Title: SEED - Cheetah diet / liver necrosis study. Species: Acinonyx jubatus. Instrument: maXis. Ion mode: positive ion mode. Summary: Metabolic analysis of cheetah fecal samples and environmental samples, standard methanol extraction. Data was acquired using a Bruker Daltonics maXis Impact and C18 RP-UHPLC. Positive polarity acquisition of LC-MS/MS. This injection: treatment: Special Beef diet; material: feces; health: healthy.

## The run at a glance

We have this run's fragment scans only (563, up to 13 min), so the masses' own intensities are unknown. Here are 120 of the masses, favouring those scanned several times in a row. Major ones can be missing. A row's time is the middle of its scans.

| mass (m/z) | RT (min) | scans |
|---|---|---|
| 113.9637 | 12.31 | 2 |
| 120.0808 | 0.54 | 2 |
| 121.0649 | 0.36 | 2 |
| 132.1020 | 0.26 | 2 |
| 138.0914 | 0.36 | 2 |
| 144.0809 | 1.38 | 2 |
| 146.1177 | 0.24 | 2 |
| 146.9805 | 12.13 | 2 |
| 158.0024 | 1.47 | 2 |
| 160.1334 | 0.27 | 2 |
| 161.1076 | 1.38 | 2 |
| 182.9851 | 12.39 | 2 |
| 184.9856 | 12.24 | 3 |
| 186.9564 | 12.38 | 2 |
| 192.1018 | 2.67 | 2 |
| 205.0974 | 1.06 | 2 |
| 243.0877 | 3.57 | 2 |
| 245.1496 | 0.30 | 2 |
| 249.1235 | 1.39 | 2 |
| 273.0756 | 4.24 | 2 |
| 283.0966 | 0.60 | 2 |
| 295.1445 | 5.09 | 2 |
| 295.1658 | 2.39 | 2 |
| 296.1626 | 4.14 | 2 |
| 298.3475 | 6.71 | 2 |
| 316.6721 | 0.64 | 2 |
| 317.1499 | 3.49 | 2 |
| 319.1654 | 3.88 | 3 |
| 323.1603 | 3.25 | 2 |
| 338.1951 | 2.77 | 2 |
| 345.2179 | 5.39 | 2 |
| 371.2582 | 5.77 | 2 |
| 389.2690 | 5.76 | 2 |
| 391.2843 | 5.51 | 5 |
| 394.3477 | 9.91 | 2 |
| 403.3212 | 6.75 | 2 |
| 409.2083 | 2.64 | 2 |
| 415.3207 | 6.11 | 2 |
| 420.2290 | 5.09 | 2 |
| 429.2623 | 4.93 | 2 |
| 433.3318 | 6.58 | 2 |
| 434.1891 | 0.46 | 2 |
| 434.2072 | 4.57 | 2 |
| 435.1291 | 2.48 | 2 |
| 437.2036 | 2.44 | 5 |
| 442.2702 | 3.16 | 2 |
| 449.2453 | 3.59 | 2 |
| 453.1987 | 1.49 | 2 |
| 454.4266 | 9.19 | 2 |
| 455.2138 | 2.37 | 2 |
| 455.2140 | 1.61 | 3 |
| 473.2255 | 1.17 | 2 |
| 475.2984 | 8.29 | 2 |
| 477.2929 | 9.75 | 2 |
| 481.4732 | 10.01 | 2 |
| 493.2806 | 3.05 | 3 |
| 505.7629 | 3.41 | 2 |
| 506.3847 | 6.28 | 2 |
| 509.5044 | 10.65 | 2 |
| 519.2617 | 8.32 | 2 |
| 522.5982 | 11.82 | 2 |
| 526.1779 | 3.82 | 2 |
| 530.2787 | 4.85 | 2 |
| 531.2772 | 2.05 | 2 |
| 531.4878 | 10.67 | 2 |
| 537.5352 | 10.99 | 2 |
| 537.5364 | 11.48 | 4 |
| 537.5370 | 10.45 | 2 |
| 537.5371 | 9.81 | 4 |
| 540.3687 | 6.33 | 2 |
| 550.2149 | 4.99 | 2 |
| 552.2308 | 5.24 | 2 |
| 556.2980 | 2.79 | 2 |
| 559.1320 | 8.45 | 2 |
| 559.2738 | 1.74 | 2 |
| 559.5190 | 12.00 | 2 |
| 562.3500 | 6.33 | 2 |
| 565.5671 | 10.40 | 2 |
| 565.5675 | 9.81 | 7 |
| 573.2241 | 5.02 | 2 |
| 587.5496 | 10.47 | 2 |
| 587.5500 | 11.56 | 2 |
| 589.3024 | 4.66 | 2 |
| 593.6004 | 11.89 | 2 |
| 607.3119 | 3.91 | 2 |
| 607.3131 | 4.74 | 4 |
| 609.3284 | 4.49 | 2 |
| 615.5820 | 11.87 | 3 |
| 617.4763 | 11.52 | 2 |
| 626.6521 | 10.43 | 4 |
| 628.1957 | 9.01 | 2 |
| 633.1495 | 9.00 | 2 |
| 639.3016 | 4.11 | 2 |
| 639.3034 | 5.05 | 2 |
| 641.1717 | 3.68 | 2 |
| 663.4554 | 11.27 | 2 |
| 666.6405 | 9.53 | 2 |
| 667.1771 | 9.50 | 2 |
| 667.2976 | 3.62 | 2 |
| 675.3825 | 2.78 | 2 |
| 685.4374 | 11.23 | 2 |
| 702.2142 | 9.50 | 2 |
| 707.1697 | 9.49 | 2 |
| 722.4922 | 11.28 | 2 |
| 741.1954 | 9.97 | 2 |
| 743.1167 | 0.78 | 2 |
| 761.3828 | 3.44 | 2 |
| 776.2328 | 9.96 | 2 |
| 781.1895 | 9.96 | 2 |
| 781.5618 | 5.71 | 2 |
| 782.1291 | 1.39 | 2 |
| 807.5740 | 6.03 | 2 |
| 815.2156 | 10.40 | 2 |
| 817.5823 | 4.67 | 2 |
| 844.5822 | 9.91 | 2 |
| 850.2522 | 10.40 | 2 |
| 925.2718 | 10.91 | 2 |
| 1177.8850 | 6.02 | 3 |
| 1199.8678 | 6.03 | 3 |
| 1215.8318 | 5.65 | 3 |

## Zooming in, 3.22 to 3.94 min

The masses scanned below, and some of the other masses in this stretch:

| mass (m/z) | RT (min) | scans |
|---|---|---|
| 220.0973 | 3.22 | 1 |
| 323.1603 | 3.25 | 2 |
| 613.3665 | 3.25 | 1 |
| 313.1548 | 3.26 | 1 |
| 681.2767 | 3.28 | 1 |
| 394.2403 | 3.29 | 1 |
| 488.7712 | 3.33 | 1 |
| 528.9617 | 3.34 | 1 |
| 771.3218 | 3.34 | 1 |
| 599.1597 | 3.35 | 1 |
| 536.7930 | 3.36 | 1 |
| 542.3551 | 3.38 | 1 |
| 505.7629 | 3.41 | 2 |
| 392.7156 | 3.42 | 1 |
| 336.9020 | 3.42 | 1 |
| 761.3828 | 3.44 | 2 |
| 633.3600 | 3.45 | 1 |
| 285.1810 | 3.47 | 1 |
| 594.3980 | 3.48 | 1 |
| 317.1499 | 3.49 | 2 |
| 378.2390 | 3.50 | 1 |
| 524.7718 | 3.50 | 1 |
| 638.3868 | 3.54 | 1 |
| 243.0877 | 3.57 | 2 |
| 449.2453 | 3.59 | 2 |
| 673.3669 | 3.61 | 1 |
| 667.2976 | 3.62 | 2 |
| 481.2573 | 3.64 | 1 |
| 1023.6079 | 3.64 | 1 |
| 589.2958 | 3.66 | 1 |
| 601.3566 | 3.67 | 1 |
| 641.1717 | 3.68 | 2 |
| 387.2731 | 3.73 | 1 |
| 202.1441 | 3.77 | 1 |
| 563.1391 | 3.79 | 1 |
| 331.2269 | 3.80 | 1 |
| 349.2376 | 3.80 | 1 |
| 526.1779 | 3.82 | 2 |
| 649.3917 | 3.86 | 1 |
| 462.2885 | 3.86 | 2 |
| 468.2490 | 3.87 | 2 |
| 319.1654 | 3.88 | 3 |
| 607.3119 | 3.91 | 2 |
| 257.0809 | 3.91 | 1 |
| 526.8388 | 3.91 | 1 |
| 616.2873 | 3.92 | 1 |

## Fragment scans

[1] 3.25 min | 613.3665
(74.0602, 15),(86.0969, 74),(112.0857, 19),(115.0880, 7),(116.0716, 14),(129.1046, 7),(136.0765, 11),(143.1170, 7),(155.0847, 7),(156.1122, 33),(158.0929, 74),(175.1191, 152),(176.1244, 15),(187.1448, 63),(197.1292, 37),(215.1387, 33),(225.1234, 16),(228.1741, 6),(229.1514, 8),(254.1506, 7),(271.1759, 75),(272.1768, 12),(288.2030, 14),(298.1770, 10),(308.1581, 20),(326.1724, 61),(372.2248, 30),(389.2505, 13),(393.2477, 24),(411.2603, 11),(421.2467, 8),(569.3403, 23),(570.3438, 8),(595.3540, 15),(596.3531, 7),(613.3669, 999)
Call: C27H49N8O8+; most likely C27H48N8O8 as [M+H]+. No structure assigned. (p = 0.95). Class: Polypeptides.
Peaks: 74.0602: C3H8NO+; 86.0969: C5H12N+; 116.0716: C5H10NO2+; 136.0765: C8H10NO+; 155.0847: C12H11+; 158.0929: C6H12N3O2+; 175.1191: C6H15N4O2+; 187.1448: C9H19N2O2+; 197.1292: C10H17N2O2+; 215.1387: C10H19N2O3+; 225.1234: C11H17N2O3+; 254.1506: C12H20N3O3+; 271.1759: C12H23N4O3+; 288.2030: C12H26N5O3+; 372.2248: C16H30N5O5+; 389.2505: C16H33N6O5+; 393.2477: C19H37O8+; 411.2603: C20H35N4O5+; 569.3403: C25H45N8O7+; 613.3669: C27H49N8O8+ precursor

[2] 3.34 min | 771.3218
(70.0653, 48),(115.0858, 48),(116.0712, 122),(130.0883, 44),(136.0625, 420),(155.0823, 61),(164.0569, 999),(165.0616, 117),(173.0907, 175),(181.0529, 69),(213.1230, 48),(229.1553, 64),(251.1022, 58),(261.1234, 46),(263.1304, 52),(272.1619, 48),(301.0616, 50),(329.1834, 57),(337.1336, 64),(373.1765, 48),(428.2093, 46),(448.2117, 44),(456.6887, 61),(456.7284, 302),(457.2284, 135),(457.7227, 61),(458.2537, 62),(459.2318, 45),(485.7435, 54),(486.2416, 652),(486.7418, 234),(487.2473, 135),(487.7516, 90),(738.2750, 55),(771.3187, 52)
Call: Small ions: 164.0569 C6H6N5O+, 116.0712 C5H10NO2+.

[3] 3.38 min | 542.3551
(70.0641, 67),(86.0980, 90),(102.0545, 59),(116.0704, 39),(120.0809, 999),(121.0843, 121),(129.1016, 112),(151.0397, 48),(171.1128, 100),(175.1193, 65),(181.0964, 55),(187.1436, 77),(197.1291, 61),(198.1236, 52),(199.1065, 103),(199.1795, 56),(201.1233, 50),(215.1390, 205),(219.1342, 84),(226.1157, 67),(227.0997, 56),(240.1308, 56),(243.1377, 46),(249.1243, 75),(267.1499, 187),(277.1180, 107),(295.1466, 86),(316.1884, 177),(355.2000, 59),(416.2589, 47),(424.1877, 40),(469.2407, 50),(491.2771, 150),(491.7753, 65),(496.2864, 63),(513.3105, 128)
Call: Best ion formula, uncertain: C26H48N5O7+. The call may need more than this one scan. (p = 0.54).
Peaks: 102.0545: C4H8NO2+; 120.0809: C8H10N+; 129.1016: C6H13N2O+; 151.0397: C8H7O3+; 171.1128: C8H15N2O2+; 175.1193: C6H15N4O2+; 181.0964: C9H13N2O2+; 187.1436: C9H19N2O2+; 197.1291: C10H17N2O2+; 198.1236: C9H16N3O2+; 199.1065: C7H13N5O2+•; 201.1233: C9H17N2O3+; 215.1390: C10H19N2O3+; 219.1342: C9H19N2O4+; 227.0997: C5H15N4O6+; 240.1308: C6H18N5O5+; 243.1377: C16H19O2+; 249.1243: C13H17N2O3+; 267.1499: C17H19N2O+; 277.1180: C14H17N2O4+

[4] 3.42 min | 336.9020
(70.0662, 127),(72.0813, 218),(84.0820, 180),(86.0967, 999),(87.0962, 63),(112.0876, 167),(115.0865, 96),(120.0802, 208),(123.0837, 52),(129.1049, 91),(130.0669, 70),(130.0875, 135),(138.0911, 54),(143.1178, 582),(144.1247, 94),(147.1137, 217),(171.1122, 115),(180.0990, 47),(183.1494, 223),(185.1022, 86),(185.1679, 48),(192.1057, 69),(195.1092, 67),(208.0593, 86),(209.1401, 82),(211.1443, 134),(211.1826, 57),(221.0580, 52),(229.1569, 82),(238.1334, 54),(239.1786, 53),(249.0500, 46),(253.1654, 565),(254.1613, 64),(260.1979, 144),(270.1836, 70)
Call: Small ions: 115.0865 C5H11N2O+, 86.0967 C5H12N+, 72.0813 C4H10N+. Possible markers: 86.0967 (leucine or isoleucine immonium).

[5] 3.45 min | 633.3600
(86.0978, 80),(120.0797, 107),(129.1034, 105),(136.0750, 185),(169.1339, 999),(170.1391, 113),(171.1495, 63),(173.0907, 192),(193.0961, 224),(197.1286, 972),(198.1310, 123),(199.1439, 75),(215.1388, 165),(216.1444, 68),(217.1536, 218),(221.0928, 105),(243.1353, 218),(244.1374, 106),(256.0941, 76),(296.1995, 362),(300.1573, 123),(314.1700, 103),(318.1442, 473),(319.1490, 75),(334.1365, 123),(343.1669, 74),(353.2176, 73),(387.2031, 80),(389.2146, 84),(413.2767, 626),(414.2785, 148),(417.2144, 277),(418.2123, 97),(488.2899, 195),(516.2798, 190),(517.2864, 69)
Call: C31H49N6O8+; most likely C31H48N6O8 as [M+H]+. No structure assigned. (p = 0.93). Class: Polypeptides.
Candidates for C31H48N6O8 [M+H]+, with the chance of each: CC(C)C(NC(=O)C(NC(=O)C(NC(=O)C1CCCN1C(=O)C(Cc1ccc(O)cc1)NC(=O)CN)C(C)C)C(C)C)C(=O)O (in silico) 0.20; not listed 0.80
Peaks: 136.0750: C8H10NO+; 169.1339: C9H17N2O+; 171.1495: C9H19N2O+; 193.0961: C8H11N5O+•; 197.1286: C10H17N2O2+; 199.1439: C10H19N2O2+; 215.1388: C10H19N2O3+; 221.0928: C11H13N2O3+; 243.1353: C12H15N6+; 314.1700: C12H22N6O4+•; 318.1442: C16H20N3O4+; 334.1365: C11H20N5O7+; 343.1669: C20H19N6+; 387.2031: C20H27N4O4+; 389.2146: C15H29N6O6+; 413.2767: C20H37N4O5+; 417.2144: C21H29N4O5+

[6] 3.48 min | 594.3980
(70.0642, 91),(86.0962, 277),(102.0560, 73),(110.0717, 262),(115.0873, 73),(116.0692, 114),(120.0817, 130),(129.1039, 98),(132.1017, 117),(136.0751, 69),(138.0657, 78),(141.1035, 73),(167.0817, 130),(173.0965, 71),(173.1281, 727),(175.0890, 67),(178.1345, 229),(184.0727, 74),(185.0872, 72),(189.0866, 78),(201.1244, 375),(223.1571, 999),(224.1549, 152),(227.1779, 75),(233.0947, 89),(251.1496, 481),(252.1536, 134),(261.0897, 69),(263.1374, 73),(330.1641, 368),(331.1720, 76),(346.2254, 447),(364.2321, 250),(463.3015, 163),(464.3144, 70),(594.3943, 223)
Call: C29H52N7O6+; most likely C29H51N7O6 as [M+H]+. No structure assigned. This scan alone may not settle the call. (p = 0.79).
Peaks: 70.0642: C4H8N+; 86.0962: C5H12N+; 102.0560: C4H8NO2+; 110.0717: C5H8N3+; 115.0873: C5H11N2O+; 120.0817: C8H10N+; 132.1017: C6H14NO2+; 136.0751: C8H10NO+; 138.0657: C6H8N3O+; 167.0817: C8H11N2O2+; 173.0965: C12H13O+; 173.1281: C8H17N2O2+; 178.1345: C10H16N3+; 189.0866: C7H13N2O4+; 201.1244: C9H17N2O3+; 223.1571: C13H21NO2+•; 330.1641: C12H22N6O5+•; 331.1720: C12H23N6O5+; 346.2254: C20H30N2O3+•; 463.3015: C23H39N6O4+; 464.3144: C26H38N7O+; 594.3943: C29H52N7O6+ precursor

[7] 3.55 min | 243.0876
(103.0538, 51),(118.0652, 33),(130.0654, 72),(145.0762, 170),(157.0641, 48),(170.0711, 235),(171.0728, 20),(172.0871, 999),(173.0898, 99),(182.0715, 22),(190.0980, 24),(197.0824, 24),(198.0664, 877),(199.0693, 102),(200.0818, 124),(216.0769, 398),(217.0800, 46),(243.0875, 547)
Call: [M+H]+ of lumichrome (C12H10N4O2); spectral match. Cc1cc2nc3[nH]c(=O)[nH]c(=O)c3nc2cc1C Isomers are not excluded. Compound class: Organoheterocyclic compounds / Pteridines and derivatives.
Peaks: 103.0538: C8H7+; 118.0652: C8H8N+; 130.0654: C9H8N+; 145.0762: C9H9N2+; 170.0711: C10H8N3+; 172.0871: C10H10N3+; 182.0715: C11H8N3+; 197.0824: C11H9N4+; 198.0664: C11H8N3O+; 200.0818: C11H10N3O+; 216.0769: C11H10N3O2+; 243.0875: C12H11N4O2+ precursor

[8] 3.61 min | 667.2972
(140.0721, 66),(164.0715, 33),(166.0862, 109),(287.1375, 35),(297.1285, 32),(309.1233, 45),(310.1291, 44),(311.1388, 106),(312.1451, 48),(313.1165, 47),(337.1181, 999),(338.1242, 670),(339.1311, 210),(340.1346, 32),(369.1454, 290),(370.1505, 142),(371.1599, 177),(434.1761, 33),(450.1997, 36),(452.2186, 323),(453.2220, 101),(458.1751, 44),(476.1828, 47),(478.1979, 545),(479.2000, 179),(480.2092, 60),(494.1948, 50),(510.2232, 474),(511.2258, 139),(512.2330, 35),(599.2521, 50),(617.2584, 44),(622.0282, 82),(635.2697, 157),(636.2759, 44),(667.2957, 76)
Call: C34H43N4O10+; most likely C34H42N4O10 as [M+H]+. No structure assigned. (p = 0.95). Class: Tetrapyrroles and derivatives.
Candidates for C34H42N4O10 [M+H]+, with the chance of each: COC(=O)C1C(=O)c2c([nH]c(CC3NC(=O)C(C)=C3CCO)c2C)C1c1[nH]c(CC2NC(=O)C(C(O)CO)=C2C)c(C)c1CCC(=O)O (in silico) 0.16; not listed 0.84
Peaks: 166.0862: C9H12NO2+; 309.1233: C18H17N2O3+; 310.1291: C15H20NO6+; 311.1388: C18H19N2O3+; 337.1181: C19H17N2O4+; 338.1242: C16H20NO7+; 339.1311: C14H19N4O6+; 369.1454: C20H21N2O5+; 371.1599: C20H23N2O5+; 452.2186: C25H30N3O5+; 458.1751: C31H24NO3+; 476.1828: C26H26N3O6+; 478.1979: C26H28N3O6+; 494.1948: C31H28NO5+; 510.2232: C27H32N3O7+; 599.2521: C33H35N4O7+; 635.2697: C33H39N4O9+; 667.2957: C34H43N4O10+ precursor

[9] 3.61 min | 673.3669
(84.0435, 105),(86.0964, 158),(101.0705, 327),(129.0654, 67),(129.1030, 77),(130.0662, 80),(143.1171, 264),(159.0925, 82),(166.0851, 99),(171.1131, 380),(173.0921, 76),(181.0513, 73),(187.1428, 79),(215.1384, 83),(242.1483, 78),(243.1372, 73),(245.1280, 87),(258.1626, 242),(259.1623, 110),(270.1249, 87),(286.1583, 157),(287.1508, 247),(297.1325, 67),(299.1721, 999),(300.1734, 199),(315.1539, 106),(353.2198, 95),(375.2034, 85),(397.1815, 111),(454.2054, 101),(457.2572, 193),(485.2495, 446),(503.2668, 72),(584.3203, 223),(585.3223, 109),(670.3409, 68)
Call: C32H49N8O8+; most likely C32H48N8O8 as [M+H]+. No structure assigned. (p = 0.91).
Candidates for C32H48N8O8 [M+H]+, with the chance of each: CC(C)CC(NC(=O)CN)C(=O)NC(CCC(N)=O)C(=O)NC(Cc1c[nH]c2ccccc12)C(=O)NC(C(=O)NC(C)C(=O)O)C(C)C (in silico) 0.10; not listed 0.90
Peaks: 86.0964: C5H12N+; 101.0705: C4H9N2O+; 129.0654: C5H9N2O2+; 129.1030: C6H13N2O+; 130.0662: C9H8N+; 143.1171: C7H15N2O+; 159.0925: C10H11N2+; 171.1131: C8H15N2O2+; 173.0921: C7H13N2O3+; 215.1384: C10H19N2O3+; 245.1280: C14H17N2O2+; 259.1623: C8H19N8O2+; 286.1583: C21H20N+; 287.1508: C15H19N4O2+; 315.1539: C12H21N5O5+•; 454.2054: C18H28N7O7+; 485.2495: C24H33N6O5+; 584.3203: C29H42N7O6+

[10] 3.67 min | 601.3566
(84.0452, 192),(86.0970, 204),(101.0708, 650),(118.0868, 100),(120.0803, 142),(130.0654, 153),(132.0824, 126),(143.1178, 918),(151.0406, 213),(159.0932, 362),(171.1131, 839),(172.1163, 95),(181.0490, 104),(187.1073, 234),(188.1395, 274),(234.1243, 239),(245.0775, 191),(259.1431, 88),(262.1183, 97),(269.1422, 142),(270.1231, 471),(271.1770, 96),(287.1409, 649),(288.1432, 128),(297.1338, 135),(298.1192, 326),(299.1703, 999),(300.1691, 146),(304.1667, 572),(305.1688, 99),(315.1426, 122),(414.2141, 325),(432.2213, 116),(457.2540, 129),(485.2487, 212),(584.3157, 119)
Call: Small ions: 171.1131 C8H15N2O2+, 143.1178 C7H15N2O+, 130.0654 C9H8N+, 118.0868 C5H12NO2+, 101.0708 C4H9N2O+, 86.0970 C5H12N+. Possible markers: 130.0654 (indole methylene), 86.0970 (leucine or isoleucine immonium).

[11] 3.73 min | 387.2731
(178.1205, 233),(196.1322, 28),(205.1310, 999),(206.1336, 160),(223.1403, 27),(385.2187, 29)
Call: The ion is C20H36N4NaO2+. (p = 0.98).
Peaks: 178.1205: C9H17NNaO+; 205.1310: C10H18N2NaO+

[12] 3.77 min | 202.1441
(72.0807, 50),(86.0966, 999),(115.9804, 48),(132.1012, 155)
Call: C10H20NO3+; most likely C10H19NO3 as [M+H]+. No structure assigned. (p = 0.89). Class: Carboxylic acids and derivatives.
Peaks: 72.0807: C4H10N+; 86.0966: C5H12N+; 132.1012: C6H14NO2+

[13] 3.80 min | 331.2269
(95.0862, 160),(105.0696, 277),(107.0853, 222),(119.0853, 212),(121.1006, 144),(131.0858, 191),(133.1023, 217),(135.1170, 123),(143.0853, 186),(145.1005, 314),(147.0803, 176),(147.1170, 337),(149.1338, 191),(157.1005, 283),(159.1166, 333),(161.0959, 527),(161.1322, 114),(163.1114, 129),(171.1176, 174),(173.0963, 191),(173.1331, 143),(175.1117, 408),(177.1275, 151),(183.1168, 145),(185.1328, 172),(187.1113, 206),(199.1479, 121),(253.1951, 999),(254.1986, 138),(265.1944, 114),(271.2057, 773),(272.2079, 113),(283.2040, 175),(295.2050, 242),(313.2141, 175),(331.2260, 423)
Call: The ion is C21H31O3+. (p = 1.00).
Peaks: 95.0862: C7H11+; 105.0696: C8H9+; 107.0853: C8H11+; 119.0853: C9H11+; 121.1006: C9H13+; 131.0858: C10H11+; 135.1170: C10H15+; 143.0853: C11H11+; 145.1005: C11H13+; 147.0803: C10H11O+; 147.1170: C11H15+; 157.1005: C12H13+; 159.1166: C12H15+; 161.0959: C11H13O+; 161.1322: C12H17+; 163.1114: C11H15O+; 171.1176: C13H15+; 173.0963: C12H13O+; 173.1331: C13H17+; 175.1117: C12H15O+; 177.1275: C12H17O+; 183.1168: C14H15+; 185.1328: C14H17+; 187.1113: C13H15O+; 199.1479: C15H19+; 253.1951: C19H25+; 265.1944: C20H25+; 271.2057: C19H27O+; 295.2050: C21H27O+; 331.2260: C21H31O3+ precursor

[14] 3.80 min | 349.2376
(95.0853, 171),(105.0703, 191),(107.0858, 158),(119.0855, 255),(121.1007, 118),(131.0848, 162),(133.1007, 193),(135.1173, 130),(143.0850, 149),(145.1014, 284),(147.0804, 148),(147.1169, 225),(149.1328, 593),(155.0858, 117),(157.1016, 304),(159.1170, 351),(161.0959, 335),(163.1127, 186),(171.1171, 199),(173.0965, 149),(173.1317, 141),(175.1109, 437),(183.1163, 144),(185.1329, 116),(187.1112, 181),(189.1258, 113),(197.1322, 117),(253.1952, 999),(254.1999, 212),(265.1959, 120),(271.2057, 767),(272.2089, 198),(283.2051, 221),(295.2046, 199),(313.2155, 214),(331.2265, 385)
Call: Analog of ALFADOLONE (aDOLONE) ACETATE, BP STANDARD (CC(=O)OCC(=O)C1CCC2C3CCC4CC(O)CCC4(C)C3C(=O)CC12C); mass difference -42.0106, -C2H2O. Formula C21H32O4, [M+H]+. Treat the relationship as a lead only.
Peaks: 105.0703: C8H9+; 107.0858: C8H11+; 119.0855: C9H11+; 121.1007: C9H13+; 131.0848: C10H11+; 133.1007: C10H13+; 135.1173: C10H15+; 143.0850: C11H11+; 145.1014: C11H13+; 147.0804: C10H11O+; 147.1169: C11H15+; 149.1328: C11H17+; 155.0858: C12H11+; 157.1016: C12H13+; 159.1170: C12H15+; 161.0959: C11H13O+; 163.1127: C11H15O+; 171.1171: C13H15+; 173.0965: C12H13O+; 173.1317: C13H17+; 175.1109: C12H15O+; 183.1163: C14H15+; 185.1329: C14H17+; 187.1112: C13H15O+; 253.1952: C19H25+; 271.2057: C19H27O+; 313.2155: C21H29O2+; 331.2265: C21H31O3+

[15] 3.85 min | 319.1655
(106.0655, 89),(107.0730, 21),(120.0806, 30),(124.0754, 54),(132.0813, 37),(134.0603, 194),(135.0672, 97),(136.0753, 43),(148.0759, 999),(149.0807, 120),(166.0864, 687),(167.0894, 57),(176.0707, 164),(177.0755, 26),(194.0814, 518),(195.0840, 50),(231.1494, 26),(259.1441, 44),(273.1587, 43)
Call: C17H23N2O4+; most likely C17H22N2O4 as [M+H]+. No structure assigned. (p = 0.88).
Peaks: 106.0655: C7H8N+; 124.0754: C7H10NO+; 134.0603: C8H8NO+; 136.0753: C8H10NO+; 148.0759: C9H10NO+; 166.0864: C9H12NO2+; 176.0707: C10H10NO2+; 194.0814: C10H12NO3+; 259.1441: C15H19N2O2+

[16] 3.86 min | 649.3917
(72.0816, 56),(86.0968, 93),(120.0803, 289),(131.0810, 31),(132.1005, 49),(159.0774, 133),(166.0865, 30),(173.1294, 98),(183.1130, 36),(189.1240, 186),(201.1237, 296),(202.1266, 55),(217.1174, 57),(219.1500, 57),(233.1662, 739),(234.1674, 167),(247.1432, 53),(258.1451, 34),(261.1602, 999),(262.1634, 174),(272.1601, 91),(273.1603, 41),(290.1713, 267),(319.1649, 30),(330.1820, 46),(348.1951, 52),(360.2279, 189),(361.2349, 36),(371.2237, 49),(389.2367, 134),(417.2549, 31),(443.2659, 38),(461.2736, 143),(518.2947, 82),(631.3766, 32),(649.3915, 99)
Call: C32H53N6O8+; most likely C32H52N6O8 as [M+H]+. No structure assigned. (p = 0.99). Class: Polypeptides.
Peaks: 72.0816: C4H10N+; 86.0968: C5H12N+; 120.0803: C8H10N+; 159.0774: C6H11N2O3+; 173.1294: C8H17N2O2+; 189.1240: C8H17N2O3+; 201.1237: C9H17N2O3+; 219.1500: C13H19N2O+; 261.1602: C15H21N2O2+; 272.1601: C12H22N3O4+; 273.1603: C16H21N2O2+; 290.1713: C12H24N3O5+; 330.1820: C18H24N3O3+; 348.1951: C23H26NO2+; 360.2279: C20H30N3O3+; 389.2367: C12H33N6O8+; 649.3915: C32H53N6O8+ precursor

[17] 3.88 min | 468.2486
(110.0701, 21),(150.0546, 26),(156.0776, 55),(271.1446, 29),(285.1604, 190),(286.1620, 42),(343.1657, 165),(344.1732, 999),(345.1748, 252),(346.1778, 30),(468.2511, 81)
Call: The ion is C26H34N3O5+. Possibly formed in the source. (p = 0.93).
Peaks: 156.0776: C6H10N3O2+; 285.1604: C17H21N2O2+; 343.1657: C19H23N2O4+; 344.1732: C19H24N2O4+•; 468.2511: C26H34N3O5+ precursor

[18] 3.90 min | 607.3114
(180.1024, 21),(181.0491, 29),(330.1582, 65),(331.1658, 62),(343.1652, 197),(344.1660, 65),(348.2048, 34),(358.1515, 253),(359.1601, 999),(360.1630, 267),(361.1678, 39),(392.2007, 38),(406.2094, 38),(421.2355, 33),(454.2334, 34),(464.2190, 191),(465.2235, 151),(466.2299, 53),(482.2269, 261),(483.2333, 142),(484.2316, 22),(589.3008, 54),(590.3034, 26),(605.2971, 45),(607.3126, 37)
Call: C33H43N4O7+; most likely C33H42N4O7 as [M+H]+. No structure assigned. (p = 0.92). Class: Tetrapyrroles and derivatives.
Peaks: 331.1658: C18H23N2O4+; 343.1652: C19H23N2O4+; 358.1515: C19H22N2O5+•; 359.1601: C19H23N2O5+; 464.2190: C26H30N3O5+; 589.3008: C33H41N4O6+; 607.3126: C33H43N4O7+ precursor

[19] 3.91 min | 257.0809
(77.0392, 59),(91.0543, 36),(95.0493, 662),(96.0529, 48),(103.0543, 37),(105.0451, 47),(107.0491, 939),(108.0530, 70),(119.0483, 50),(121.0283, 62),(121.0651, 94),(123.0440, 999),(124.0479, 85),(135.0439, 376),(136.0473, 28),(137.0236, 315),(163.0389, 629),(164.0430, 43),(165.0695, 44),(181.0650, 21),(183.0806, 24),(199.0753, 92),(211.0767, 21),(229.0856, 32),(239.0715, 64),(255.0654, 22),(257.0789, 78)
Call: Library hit: Dihydrodaidzein; C15H12O4; [M+H]+; Oc1ccc(C2COc3cc(O)ccc3C2=O)cc1. Isomers are not excluded. (Phenylpropanoids and polyketides > Isoflavonoids).
Peaks: 77.0392: C6H5+ phenyl; 91.0543: C7H7+ benzyl/tropylium; 95.0493: C6H7O+ (*c1ccc(O)cc1); 103.0543: C8H7+; 107.0491: C7H7O+; 119.0483: C8H7O+; 121.0283: C7H5O2+; 121.0651: C8H9O+; 123.0440: C7H7O2+; 135.0439: C8H7O2+; 137.0236: C7H5O3+; 163.0389: C9H7O3+ (*C1COc2cc(O)ccc2C1=O); 165.0695: C13H9+; 181.0650: C13H9O+; 183.0806: C13H11O+; 199.0753: C13H11O2+; 229.0856: C14H13O3+; 257.0789: C15H13O4+ precursor

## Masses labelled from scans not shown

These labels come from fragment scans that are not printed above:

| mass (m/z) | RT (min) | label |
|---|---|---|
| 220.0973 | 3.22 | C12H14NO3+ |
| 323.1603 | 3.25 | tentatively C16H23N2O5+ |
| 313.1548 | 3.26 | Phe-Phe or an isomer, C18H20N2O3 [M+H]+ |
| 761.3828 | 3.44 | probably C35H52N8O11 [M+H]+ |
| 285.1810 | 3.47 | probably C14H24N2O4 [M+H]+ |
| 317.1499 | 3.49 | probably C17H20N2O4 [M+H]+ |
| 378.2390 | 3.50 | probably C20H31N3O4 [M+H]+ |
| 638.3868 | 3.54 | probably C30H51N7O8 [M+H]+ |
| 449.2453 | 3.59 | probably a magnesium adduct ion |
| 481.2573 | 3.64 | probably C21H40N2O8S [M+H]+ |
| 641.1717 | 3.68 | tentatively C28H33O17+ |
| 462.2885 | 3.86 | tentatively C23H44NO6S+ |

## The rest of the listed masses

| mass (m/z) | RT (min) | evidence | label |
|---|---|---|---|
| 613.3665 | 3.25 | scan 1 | probably C27H48N8O8 [M+H]+ |
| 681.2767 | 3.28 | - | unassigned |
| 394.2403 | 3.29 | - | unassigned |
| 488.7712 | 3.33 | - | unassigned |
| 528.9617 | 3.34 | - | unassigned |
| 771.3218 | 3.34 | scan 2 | unassigned |
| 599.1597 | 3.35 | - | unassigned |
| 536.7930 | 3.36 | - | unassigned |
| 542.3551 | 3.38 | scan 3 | tentatively C26H48N5O7+ |
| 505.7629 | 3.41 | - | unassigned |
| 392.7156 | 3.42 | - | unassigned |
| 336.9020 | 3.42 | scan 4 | unassigned |
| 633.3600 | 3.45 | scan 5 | probably C31H48N6O8 [M+H]+ |
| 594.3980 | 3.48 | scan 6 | probably C29H51N7O6 [M+H]+ |
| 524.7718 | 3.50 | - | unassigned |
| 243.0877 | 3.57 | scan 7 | putatively lumichrome, C12H10N4O2 [M+H]+ |
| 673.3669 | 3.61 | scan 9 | probably C32H48N8O8 [M+H]+ |
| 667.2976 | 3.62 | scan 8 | probably C34H42N4O10 [M+H]+ |
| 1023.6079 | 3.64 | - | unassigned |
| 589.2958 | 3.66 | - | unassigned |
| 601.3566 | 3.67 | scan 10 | unassigned |
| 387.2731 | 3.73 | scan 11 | C20H36N4NaO2+ |
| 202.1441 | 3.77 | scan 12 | probably C10H19NO3 [M+H]+ |
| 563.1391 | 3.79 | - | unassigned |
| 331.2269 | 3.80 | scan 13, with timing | probably [M+H-H2O]+ of the molecule that gives 349.2376 (C21H32O4) |
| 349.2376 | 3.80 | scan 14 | probably C21H32O4 [M+H]+ |
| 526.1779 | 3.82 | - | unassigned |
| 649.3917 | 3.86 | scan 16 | probably C32H52N6O8 [M+H]+ |
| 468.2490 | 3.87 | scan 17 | probably C26H34N3O5+ |
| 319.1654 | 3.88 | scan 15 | probably C17H22N2O4 [M+H]+ |
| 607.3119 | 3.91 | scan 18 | probably C33H42N4O7 [M+H]+ |
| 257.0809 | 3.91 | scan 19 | putatively Dihydrodaidzein, C15H12O4 [M+H]+ |
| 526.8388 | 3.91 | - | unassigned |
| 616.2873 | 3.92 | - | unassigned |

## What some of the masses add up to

- At 3.80 min, 2 masses probably come from one molecule, C21H32O4: 349.2376 [M+H]+ and 331.2269 [M+H-H2O]+.